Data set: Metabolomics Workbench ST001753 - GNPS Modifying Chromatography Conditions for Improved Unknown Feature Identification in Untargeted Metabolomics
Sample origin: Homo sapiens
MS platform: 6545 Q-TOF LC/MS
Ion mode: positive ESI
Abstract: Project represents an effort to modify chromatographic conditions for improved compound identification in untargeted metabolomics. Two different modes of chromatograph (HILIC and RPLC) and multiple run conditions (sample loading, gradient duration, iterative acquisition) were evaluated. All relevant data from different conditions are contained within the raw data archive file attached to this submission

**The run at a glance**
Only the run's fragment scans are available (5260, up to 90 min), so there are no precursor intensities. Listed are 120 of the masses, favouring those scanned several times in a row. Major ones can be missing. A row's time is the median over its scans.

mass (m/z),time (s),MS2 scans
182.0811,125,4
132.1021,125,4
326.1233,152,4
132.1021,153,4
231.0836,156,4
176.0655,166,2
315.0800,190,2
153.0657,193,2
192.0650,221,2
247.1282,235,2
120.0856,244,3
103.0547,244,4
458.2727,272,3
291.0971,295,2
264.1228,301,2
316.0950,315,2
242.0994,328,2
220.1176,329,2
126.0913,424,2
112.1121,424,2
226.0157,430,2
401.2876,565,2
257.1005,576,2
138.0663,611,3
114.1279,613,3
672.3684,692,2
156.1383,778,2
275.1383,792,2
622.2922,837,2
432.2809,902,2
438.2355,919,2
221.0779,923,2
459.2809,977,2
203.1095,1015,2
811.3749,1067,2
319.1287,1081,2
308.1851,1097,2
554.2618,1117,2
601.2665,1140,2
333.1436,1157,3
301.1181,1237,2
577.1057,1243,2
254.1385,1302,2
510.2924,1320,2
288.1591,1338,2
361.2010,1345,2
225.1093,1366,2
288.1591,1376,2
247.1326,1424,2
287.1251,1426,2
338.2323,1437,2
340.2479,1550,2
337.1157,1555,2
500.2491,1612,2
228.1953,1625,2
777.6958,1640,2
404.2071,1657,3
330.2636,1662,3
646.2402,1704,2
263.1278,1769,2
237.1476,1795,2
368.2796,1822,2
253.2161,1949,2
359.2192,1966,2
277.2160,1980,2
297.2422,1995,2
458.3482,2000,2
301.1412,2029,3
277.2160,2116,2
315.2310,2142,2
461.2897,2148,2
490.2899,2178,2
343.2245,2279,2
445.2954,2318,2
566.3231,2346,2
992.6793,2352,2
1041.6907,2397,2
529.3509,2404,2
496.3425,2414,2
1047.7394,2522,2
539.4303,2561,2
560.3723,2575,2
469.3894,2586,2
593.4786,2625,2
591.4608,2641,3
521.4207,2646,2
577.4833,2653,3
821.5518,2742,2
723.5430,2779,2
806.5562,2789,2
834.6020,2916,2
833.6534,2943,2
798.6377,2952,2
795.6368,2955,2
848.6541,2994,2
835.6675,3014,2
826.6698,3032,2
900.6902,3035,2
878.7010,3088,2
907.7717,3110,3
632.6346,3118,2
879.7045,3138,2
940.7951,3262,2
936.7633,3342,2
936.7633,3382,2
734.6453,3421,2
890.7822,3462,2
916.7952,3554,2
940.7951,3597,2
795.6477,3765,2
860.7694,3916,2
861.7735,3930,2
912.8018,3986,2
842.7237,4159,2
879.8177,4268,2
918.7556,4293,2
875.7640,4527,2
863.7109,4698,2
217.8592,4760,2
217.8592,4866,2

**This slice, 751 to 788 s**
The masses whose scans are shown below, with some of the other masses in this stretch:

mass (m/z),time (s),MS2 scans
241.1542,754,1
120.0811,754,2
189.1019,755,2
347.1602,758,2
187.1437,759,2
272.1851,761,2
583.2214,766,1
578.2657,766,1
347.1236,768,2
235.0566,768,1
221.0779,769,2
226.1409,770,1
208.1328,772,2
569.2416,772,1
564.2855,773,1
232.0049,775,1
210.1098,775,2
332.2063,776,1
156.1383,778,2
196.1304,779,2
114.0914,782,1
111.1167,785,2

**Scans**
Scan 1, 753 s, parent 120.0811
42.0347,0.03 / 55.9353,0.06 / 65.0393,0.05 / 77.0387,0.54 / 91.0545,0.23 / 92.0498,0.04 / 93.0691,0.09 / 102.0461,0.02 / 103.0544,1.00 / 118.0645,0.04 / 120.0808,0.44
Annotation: The ion is C8H10N+.
Peak assignments:
  65.0393: C5H5+
  77.0387: C6H5+
  91.0545: C7H7+
  93.0691: C7H9+
  103.0544: C8H7+
  120.0808: precursor

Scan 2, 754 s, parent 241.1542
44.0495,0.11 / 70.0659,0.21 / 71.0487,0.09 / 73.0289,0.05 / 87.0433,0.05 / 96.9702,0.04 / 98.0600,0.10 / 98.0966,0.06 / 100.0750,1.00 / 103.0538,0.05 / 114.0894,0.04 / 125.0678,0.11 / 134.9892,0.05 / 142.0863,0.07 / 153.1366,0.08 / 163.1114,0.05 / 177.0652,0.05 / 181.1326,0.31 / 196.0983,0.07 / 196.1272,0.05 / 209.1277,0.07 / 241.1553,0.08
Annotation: Best ion formula, uncertain: C12H21N2O3+.
Chance of each structure for C12H20N2O3 [M+H]+:
  Methylcordysinin A, COC1CCC2C(=O)NC(CC(C)C)C(=O)N12 34%
  Gallaecimonamide B, COC12CCCN1C(=O)C(CC(C)C)NC2=O 5%
  something else 61%
Peak assignments:
  44.0495: C2H6N+
  70.0659: C4H8N+
  71.0487: C4H7O+
  73.0289: C3H5O2+
  87.0433: C4H7O2+
  98.0600: C5H8NO+
  98.0966: C6H12N+
  100.0750: C5H10NO+
  103.0538: C8H7+
  142.0863: C7H12NO2+
  163.1114: C11H15O+
  181.1326: C10H17N2O+
  209.1277: C11H17N2O2+
  241.1553: precursor

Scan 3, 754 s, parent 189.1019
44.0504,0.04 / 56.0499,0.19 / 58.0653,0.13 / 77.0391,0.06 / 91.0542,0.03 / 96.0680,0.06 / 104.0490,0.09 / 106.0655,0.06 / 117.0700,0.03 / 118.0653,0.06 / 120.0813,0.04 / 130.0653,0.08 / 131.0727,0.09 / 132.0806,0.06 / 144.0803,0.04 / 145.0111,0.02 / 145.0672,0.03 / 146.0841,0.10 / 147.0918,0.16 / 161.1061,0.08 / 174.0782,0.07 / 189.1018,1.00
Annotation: [M+H]+ of Antipyrine (C11H12N2O); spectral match. Cn1c(C)cc(=O)n1-c1ccccc1. Belongs to Azoles.
Peak assignments:
  56.0499: C3H6N+
  58.0653: C3H8N+
  77.0391: C6H5+ phenyl
  91.0542: C7H7+
  104.0490: C7H6N+
  106.0655: C7H8N+
  117.0700: C9H9+
  118.0653: C8H8N+
  120.0813: C8H10N+
  130.0653: C9H8N+
  131.0727: C9H9N+•
  132.0806: C9H10N+
  144.0803: C10H10N+
  146.0841: C9H10N2+•
  147.0918: C9H11N2+
  161.1061: C10H13N2+
  174.0782: C10H10N2O+•
  189.1018: precursor

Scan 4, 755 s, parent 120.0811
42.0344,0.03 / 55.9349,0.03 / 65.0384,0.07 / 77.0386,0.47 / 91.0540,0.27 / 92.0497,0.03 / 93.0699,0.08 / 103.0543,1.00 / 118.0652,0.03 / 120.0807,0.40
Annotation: The ion is C8H10N+.
Peak assignments:
  65.0384: C5H5+
  77.0386: C6H5+
  91.0540: C7H7+
  93.0699: C7H9+
  103.0543: C8H7+
  120.0807: precursor

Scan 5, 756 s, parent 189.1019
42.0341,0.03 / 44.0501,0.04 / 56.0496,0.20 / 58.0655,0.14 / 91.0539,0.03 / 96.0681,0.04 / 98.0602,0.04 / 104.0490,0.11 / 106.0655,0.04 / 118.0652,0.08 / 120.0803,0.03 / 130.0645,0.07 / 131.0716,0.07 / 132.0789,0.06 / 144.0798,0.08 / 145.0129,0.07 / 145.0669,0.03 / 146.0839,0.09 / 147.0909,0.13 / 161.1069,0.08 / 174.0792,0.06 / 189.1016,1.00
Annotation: C11H12N2O, [M+H]+: Antipyrine or an isomer (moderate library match). c1ccccc1-n1c(=O)cc(C)n1C. Class: Organoheterocyclic compounds / Azoles.
Peak assignments:
  56.0496: C3H6N+
  58.0655: C3H8N+
  91.0539: C7H7+
  98.0602: C5H8NO+
  104.0490: C7H6N+
  106.0655: C7H8N+
  118.0652: C8H8N+
  120.0803: C8H10N+
  130.0645: C9H8N+
  144.0798: C10H10N+
  146.0839: C9H10N2+•
  147.0909: C9H11N2+
  161.1069: C10H13N2+
  174.0792: C10H10N2O+•
  189.1016: precursor

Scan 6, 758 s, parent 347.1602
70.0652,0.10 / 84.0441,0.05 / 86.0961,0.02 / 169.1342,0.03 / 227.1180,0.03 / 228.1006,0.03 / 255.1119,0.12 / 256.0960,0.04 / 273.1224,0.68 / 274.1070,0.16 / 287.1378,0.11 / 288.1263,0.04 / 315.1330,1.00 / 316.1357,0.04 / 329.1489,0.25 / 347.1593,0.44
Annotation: The ion is C18H23N2O5+.
Peak assignments:
  70.0652: C4H8N+
  84.0441: C4H6NO+
  255.1119: C15H15N2O2+
  256.0960: C15H14NO3+
  273.1224: C15H17N2O3+
  274.1070: C15H16NO4+
  287.1378: C16H19N2O3+
  315.1330: C17H19N2O4+
  329.1489: C18H21N2O4+
  347.1593: precursor

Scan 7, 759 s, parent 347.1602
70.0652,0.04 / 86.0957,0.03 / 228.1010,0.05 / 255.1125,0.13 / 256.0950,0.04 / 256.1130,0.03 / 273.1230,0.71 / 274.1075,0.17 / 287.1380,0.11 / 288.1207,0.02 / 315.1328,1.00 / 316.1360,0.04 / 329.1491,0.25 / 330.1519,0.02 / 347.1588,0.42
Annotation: The ion is C18H23N2O5+.
Peak assignments:
  70.0652: C4H8N+
  228.1010: C14H14NO2+
  255.1125: C15H15N2O2+
  273.1230: C15H17N2O3+
  274.1075: C15H16NO4+
  287.1380: C16H19N2O3+
  315.1328: C17H19N2O4+
  329.1491: C18H21N2O4+
  347.1588: precursor

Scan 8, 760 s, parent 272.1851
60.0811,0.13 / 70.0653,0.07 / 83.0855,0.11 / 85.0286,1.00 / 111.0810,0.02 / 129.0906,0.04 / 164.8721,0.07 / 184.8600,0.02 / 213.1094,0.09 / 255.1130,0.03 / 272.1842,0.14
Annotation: The ion is C14H26NO4+. Class: Fatty Acyls.
Peak assignments:
  60.0811: C3H10N+
  70.0653: C4H8N+
  83.0855: C6H11+
  85.0286: C4H5O2+
  272.1842: precursor

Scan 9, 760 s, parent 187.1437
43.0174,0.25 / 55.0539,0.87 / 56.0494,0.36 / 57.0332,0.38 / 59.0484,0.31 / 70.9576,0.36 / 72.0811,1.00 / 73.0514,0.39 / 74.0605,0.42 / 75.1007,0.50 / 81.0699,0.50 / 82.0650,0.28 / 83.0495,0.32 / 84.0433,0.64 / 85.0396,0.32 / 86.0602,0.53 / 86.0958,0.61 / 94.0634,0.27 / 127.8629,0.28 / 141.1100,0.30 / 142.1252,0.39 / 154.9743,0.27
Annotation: Best ion formula, uncertain: C9H19N2O2+.
Peak assignments:
  43.0174: C2H3O+
  55.0539: C4H7+
  56.0494: C3H6N+
  57.0332: C3H5O+
  59.0484: C3H7O+
  72.0811: C4H10N+
  74.0605: C3H8NO+
  81.0699: C6H9+
  82.0650: C5H8N+
  83.0495: C5H7O+
  84.0433: C4H6NO+
  85.0396: C3H5N2O+
  86.0602: C4H8NO+
  86.0958: C5H12N+

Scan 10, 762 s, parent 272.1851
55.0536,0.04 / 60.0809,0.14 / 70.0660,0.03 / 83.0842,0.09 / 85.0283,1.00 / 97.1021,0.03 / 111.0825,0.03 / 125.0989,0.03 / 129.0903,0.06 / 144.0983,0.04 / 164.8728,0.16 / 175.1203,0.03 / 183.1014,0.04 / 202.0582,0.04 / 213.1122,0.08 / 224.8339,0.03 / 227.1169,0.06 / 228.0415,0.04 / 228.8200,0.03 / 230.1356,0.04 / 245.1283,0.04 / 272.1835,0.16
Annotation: Fragments are those of a acylcarnitine. Mass fits CAR 7:1, C14H25NO4, as [M+H]+.
Peak assignments:
  60.0809: C3H10N+
  85.0283: C4H5O2+
  129.0903: C7H13O2+
  213.1122: C11H17O4+
  272.1835: precursor

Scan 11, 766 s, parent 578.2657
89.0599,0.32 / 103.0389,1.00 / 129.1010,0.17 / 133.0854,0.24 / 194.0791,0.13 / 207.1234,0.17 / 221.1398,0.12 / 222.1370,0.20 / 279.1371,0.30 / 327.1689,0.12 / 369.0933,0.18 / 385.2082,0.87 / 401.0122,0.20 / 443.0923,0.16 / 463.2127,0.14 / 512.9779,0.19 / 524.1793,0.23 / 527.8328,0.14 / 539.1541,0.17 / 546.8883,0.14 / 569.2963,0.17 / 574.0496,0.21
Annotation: Fragments with one fitting formula: 103.0389 C4H7O3+, 89.0599 C4H9O2+. Possible markers: 89.0599 (polyethylene glycol unit).

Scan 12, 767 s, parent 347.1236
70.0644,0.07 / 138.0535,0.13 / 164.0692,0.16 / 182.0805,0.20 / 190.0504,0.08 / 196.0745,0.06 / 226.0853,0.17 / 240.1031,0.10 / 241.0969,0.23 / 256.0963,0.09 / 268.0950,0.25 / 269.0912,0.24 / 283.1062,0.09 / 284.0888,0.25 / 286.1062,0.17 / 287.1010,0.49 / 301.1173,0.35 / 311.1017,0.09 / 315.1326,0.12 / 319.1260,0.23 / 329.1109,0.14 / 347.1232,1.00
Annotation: C17H19N2O6+; most likely C17H18N2O6 as [M+H]+. No structure assigned.
Peak assignments:
  70.0644: C4H8N+
  182.0805: C9H12NO3+
  190.0504: C10H8NO3+
  196.0745: C13H10NO+
  226.0853: C14H12NO2+
  241.0969: C14H13N2O2+
  256.0963: C15H14NO3+
  268.0950: C16H14NO3+
  269.0912: C15H13N2O3+
  283.1062: C16H15N2O3+
  286.1062: C16H16NO4+
  287.1010: C15H15N2O4+
  301.1173: C16H17N2O4+
  311.1017: C17H15N2O4+
  329.1109: C17H17N2O5+
  347.1232: precursor

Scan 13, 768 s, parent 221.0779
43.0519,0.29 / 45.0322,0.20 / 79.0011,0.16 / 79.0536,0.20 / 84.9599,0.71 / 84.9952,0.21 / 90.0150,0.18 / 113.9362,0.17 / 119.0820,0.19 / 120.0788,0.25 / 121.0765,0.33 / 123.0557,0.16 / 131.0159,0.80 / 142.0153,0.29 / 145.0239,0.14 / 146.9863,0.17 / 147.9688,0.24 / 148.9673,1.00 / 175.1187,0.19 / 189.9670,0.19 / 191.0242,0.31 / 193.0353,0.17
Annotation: Fragments with one fitting formula: 79.0536 C6H7+.

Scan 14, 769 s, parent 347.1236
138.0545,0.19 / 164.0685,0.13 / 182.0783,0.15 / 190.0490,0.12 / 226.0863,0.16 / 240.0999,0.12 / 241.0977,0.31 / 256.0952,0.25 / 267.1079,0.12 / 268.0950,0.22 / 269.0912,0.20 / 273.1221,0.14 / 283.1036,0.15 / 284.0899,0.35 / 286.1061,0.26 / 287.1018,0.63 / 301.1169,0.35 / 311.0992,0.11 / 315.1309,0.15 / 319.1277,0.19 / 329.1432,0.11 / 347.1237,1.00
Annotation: C17H19N2O6+; most likely C17H18N2O6 as [M+H]+. No structure assigned.
Chance of each structure for C17H18N2O6 [M+H]+:
  O=Cc1cc(CCC(=O)O)c(Cc2[nH]c(C=O)cc2CCC(=O)O)[nH]1 20%
  Miraxanthin V, O=C(O)C1=CC(=CC=NCCc2ccc(O)c(O)c2)CC(C(=O)O)N1 8%
  something else 72%
Peak assignments:
  138.0545: C7H8NO2+
  190.0490: C10H8NO3+
  226.0863: C14H12NO2+
  240.0999: C12H16O5+•
  241.0977: C14H13N2O2+
  256.0952: C15H14NO3+
  268.0950: C16H14NO3+
  269.0912: C15H13N2O3+
  273.1221: C15H17N2O3+
  283.1036: C13H17NO6+•
  284.0899: C16H14NO4+
  286.1061: C16H16NO4+
  287.1018: C15H15N2O4+
  301.1169: C16H17N2O4+
  319.1277: C16H19N2O5+
  347.1237: precursor

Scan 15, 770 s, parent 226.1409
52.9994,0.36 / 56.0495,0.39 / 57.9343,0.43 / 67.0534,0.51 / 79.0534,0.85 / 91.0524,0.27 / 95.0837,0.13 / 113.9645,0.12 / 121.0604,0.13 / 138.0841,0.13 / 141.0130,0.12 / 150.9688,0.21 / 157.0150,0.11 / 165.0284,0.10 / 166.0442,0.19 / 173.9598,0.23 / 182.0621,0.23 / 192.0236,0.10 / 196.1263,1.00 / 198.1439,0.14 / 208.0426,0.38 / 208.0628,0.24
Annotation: Fragments with one fitting formula: 56.0495 C3H6N+.

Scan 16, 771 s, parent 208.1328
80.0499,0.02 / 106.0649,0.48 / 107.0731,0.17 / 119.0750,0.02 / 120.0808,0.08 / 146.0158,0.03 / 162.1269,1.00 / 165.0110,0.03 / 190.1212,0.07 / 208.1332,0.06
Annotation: The ion is C12H18NO2+.
Peak assignments:
  106.0649: C7H8N+
  107.0731: C7H9N+•
  120.0808: C8H10N+
  162.1269: C11H16N+
  208.1332: precursor

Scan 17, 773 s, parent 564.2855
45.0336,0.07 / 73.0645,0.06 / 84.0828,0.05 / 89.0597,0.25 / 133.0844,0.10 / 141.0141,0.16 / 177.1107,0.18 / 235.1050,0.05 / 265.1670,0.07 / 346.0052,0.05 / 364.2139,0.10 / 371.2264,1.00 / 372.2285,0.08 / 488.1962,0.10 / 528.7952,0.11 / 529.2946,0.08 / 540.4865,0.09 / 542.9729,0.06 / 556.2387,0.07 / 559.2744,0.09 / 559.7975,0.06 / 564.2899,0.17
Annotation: Fragments with one fitting formula: 89.0597 C4H9O2+, 45.0336 C2H5O+. Possible markers: 89.0597 (polyethylene glycol unit).

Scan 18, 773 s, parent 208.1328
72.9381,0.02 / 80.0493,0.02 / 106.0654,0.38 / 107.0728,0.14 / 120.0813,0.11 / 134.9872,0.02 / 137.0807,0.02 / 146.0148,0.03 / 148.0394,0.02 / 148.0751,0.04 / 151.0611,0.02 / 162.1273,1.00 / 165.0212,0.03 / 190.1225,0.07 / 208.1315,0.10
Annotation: The ion is C12H18NO2+.
Peak assignments:
  106.0654: C7H8N+
  107.0728: C7H9N+•
  120.0813: C8H10N+
  148.0751: C9H10NO+
  162.1273: C11H16N+
  190.1225: C12H16NO+
  208.1315: precursor

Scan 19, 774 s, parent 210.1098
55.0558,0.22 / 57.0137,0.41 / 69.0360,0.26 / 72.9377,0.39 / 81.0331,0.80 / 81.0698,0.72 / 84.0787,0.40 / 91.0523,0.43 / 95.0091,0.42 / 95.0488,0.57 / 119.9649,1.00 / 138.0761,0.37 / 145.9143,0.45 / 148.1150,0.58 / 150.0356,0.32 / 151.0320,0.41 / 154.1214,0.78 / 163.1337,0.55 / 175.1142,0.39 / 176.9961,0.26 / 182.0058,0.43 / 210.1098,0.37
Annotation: Fragments with one fitting formula: 81.0698 C6H9+.

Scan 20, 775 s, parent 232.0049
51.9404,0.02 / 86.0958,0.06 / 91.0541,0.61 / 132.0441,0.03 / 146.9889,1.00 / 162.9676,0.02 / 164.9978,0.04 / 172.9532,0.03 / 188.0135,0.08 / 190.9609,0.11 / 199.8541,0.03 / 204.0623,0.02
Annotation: No annotation.

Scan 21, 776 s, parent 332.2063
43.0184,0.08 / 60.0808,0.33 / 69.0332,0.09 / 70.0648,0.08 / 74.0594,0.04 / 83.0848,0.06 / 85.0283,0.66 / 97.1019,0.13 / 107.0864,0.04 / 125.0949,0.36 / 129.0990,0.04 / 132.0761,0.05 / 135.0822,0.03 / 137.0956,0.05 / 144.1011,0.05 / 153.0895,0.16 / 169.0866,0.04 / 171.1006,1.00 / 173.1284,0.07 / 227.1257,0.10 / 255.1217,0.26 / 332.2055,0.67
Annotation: CAR 9:1;O2, C16H29NO6, [M+H]+; acylcarnitine by its class-specific fragments.
Peak assignments:
  43.0184: C2H3O+
  60.0808: C3H10N+
  69.0332: C4H5O+
  70.0648: C4H8N+
  74.0594: C3H8NO+
  83.0848: C6H11+
  85.0283: C4H5O2+
  97.1019: C7H13+
  125.0949: C8H13O+
  137.0956: C9H13O+
  144.1011: C7H14NO2+
  171.1006: C9H15O3+
  255.1217: C13H19O5+
  332.2055: precursor

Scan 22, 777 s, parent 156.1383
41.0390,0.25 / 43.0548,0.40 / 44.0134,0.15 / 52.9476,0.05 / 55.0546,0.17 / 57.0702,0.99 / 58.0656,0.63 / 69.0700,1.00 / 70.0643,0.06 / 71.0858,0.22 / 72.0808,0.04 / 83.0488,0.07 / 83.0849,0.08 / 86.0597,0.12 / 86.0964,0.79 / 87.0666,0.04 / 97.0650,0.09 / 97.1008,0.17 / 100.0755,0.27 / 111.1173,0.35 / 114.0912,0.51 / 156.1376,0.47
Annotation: The ion is C9H18NO+.
Peak assignments:
  41.0390: C3H5+
  43.0548: C3H7+
  44.0134: CH2NO+
  55.0546: C4H7+
  57.0702: C4H9+
  58.0656: C3H8N+
  69.0700: C5H9+
  70.0643: C4H8N+
  71.0858: C5H11+
  72.0808: C4H10N+
  83.0488: C5H7O+
  83.0849: C6H11+
  86.0597: C4H8NO+
  86.0964: C5H12N+
  97.0650: C6H9O+
  97.1008: C7H13+
  100.0755: C5H10NO+
  111.1173: C8H15+
  114.0912: C6H12NO+
  156.1376: precursor

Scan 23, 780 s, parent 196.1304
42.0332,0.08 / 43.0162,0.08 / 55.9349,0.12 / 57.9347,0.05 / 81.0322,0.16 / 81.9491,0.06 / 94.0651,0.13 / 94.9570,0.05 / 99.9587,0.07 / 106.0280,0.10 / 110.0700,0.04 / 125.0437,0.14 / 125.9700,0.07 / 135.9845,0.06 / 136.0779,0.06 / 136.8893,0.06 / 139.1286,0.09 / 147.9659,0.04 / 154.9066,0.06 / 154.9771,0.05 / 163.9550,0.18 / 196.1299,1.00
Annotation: Fragments with one fitting formula: 42.0332 C2H4N+.

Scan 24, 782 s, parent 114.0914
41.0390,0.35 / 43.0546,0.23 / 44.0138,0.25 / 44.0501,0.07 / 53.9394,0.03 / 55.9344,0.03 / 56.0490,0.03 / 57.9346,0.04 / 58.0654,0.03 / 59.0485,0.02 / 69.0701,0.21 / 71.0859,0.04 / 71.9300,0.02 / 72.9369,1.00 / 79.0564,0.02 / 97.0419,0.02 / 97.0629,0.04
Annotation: C6H12NO+; most likely C6H11NO as [M+H]+. No structure assigned.
Chance of each structure for C6H11NO [M+H]+:
  N-Formylpiperidine, O=CN1CCCCC1 28%
  Caprolactam, OC1=NCCCCC1 12%
  something else 60%
Peak assignments:
  41.0390: C3H5+
  43.0546: C3H7+
  44.0138: CH2NO+
  44.0501: C2H6N+
  69.0701: C5H9+

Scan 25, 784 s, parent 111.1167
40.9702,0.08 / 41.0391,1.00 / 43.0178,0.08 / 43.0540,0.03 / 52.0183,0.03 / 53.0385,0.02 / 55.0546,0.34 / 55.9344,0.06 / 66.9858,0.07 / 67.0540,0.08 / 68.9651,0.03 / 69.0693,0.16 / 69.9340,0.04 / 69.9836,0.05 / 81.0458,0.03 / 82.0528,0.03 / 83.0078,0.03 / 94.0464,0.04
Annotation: Best ion formula, uncertain: C8H15+. Possibly formed in the source.
Peak assignments:
  41.0391: C3H5+
  55.0546: C4H7+
  67.0540: C5H7+
  69.0693: C5H9+

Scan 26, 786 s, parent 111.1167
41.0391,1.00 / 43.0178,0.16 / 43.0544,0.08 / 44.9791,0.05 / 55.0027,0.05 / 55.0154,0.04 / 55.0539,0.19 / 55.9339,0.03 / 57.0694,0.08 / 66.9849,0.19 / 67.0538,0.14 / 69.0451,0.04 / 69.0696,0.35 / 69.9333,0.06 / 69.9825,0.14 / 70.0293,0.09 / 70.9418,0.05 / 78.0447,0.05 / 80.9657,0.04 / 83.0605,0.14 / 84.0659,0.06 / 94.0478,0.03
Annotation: The ion is C8H15+. Possibly formed in the source.
Peak assignments:
  41.0391: C3H5+
  43.0544: C3H7+
  55.0539: C4H7+
  57.0694: C4H9+
  67.0538: C5H7+
  69.0696: C5H9+

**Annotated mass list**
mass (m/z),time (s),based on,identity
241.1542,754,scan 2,tentatively C12H21N2O3+
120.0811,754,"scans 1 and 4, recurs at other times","C8H10N+ (perhaps background, or a peak's tail)"
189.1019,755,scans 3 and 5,"putatively Antipyrine, C11H12N2O [M+H]+"
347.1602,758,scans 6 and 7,C18H23N2O5+
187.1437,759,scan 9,tentatively C9H19N2O2+
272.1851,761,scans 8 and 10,"CAR 7:1, C14H25NO4 [M+H]+"
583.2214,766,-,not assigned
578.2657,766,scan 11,not assigned
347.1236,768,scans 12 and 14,probably C17H18N2O6 [M+H]+
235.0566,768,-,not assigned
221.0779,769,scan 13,not assigned
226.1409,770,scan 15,not assigned
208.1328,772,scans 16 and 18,C12H18NO2+
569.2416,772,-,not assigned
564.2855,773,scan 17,not assigned
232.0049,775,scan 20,not assigned
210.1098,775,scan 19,not assigned
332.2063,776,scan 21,"CAR 9:1;O2, C16H29NO6 [M+H]+"
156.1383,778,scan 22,C9H18NO+
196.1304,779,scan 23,not assigned
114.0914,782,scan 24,probably C6H11NO [M+H]+
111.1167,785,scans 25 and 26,tentatively C8H15+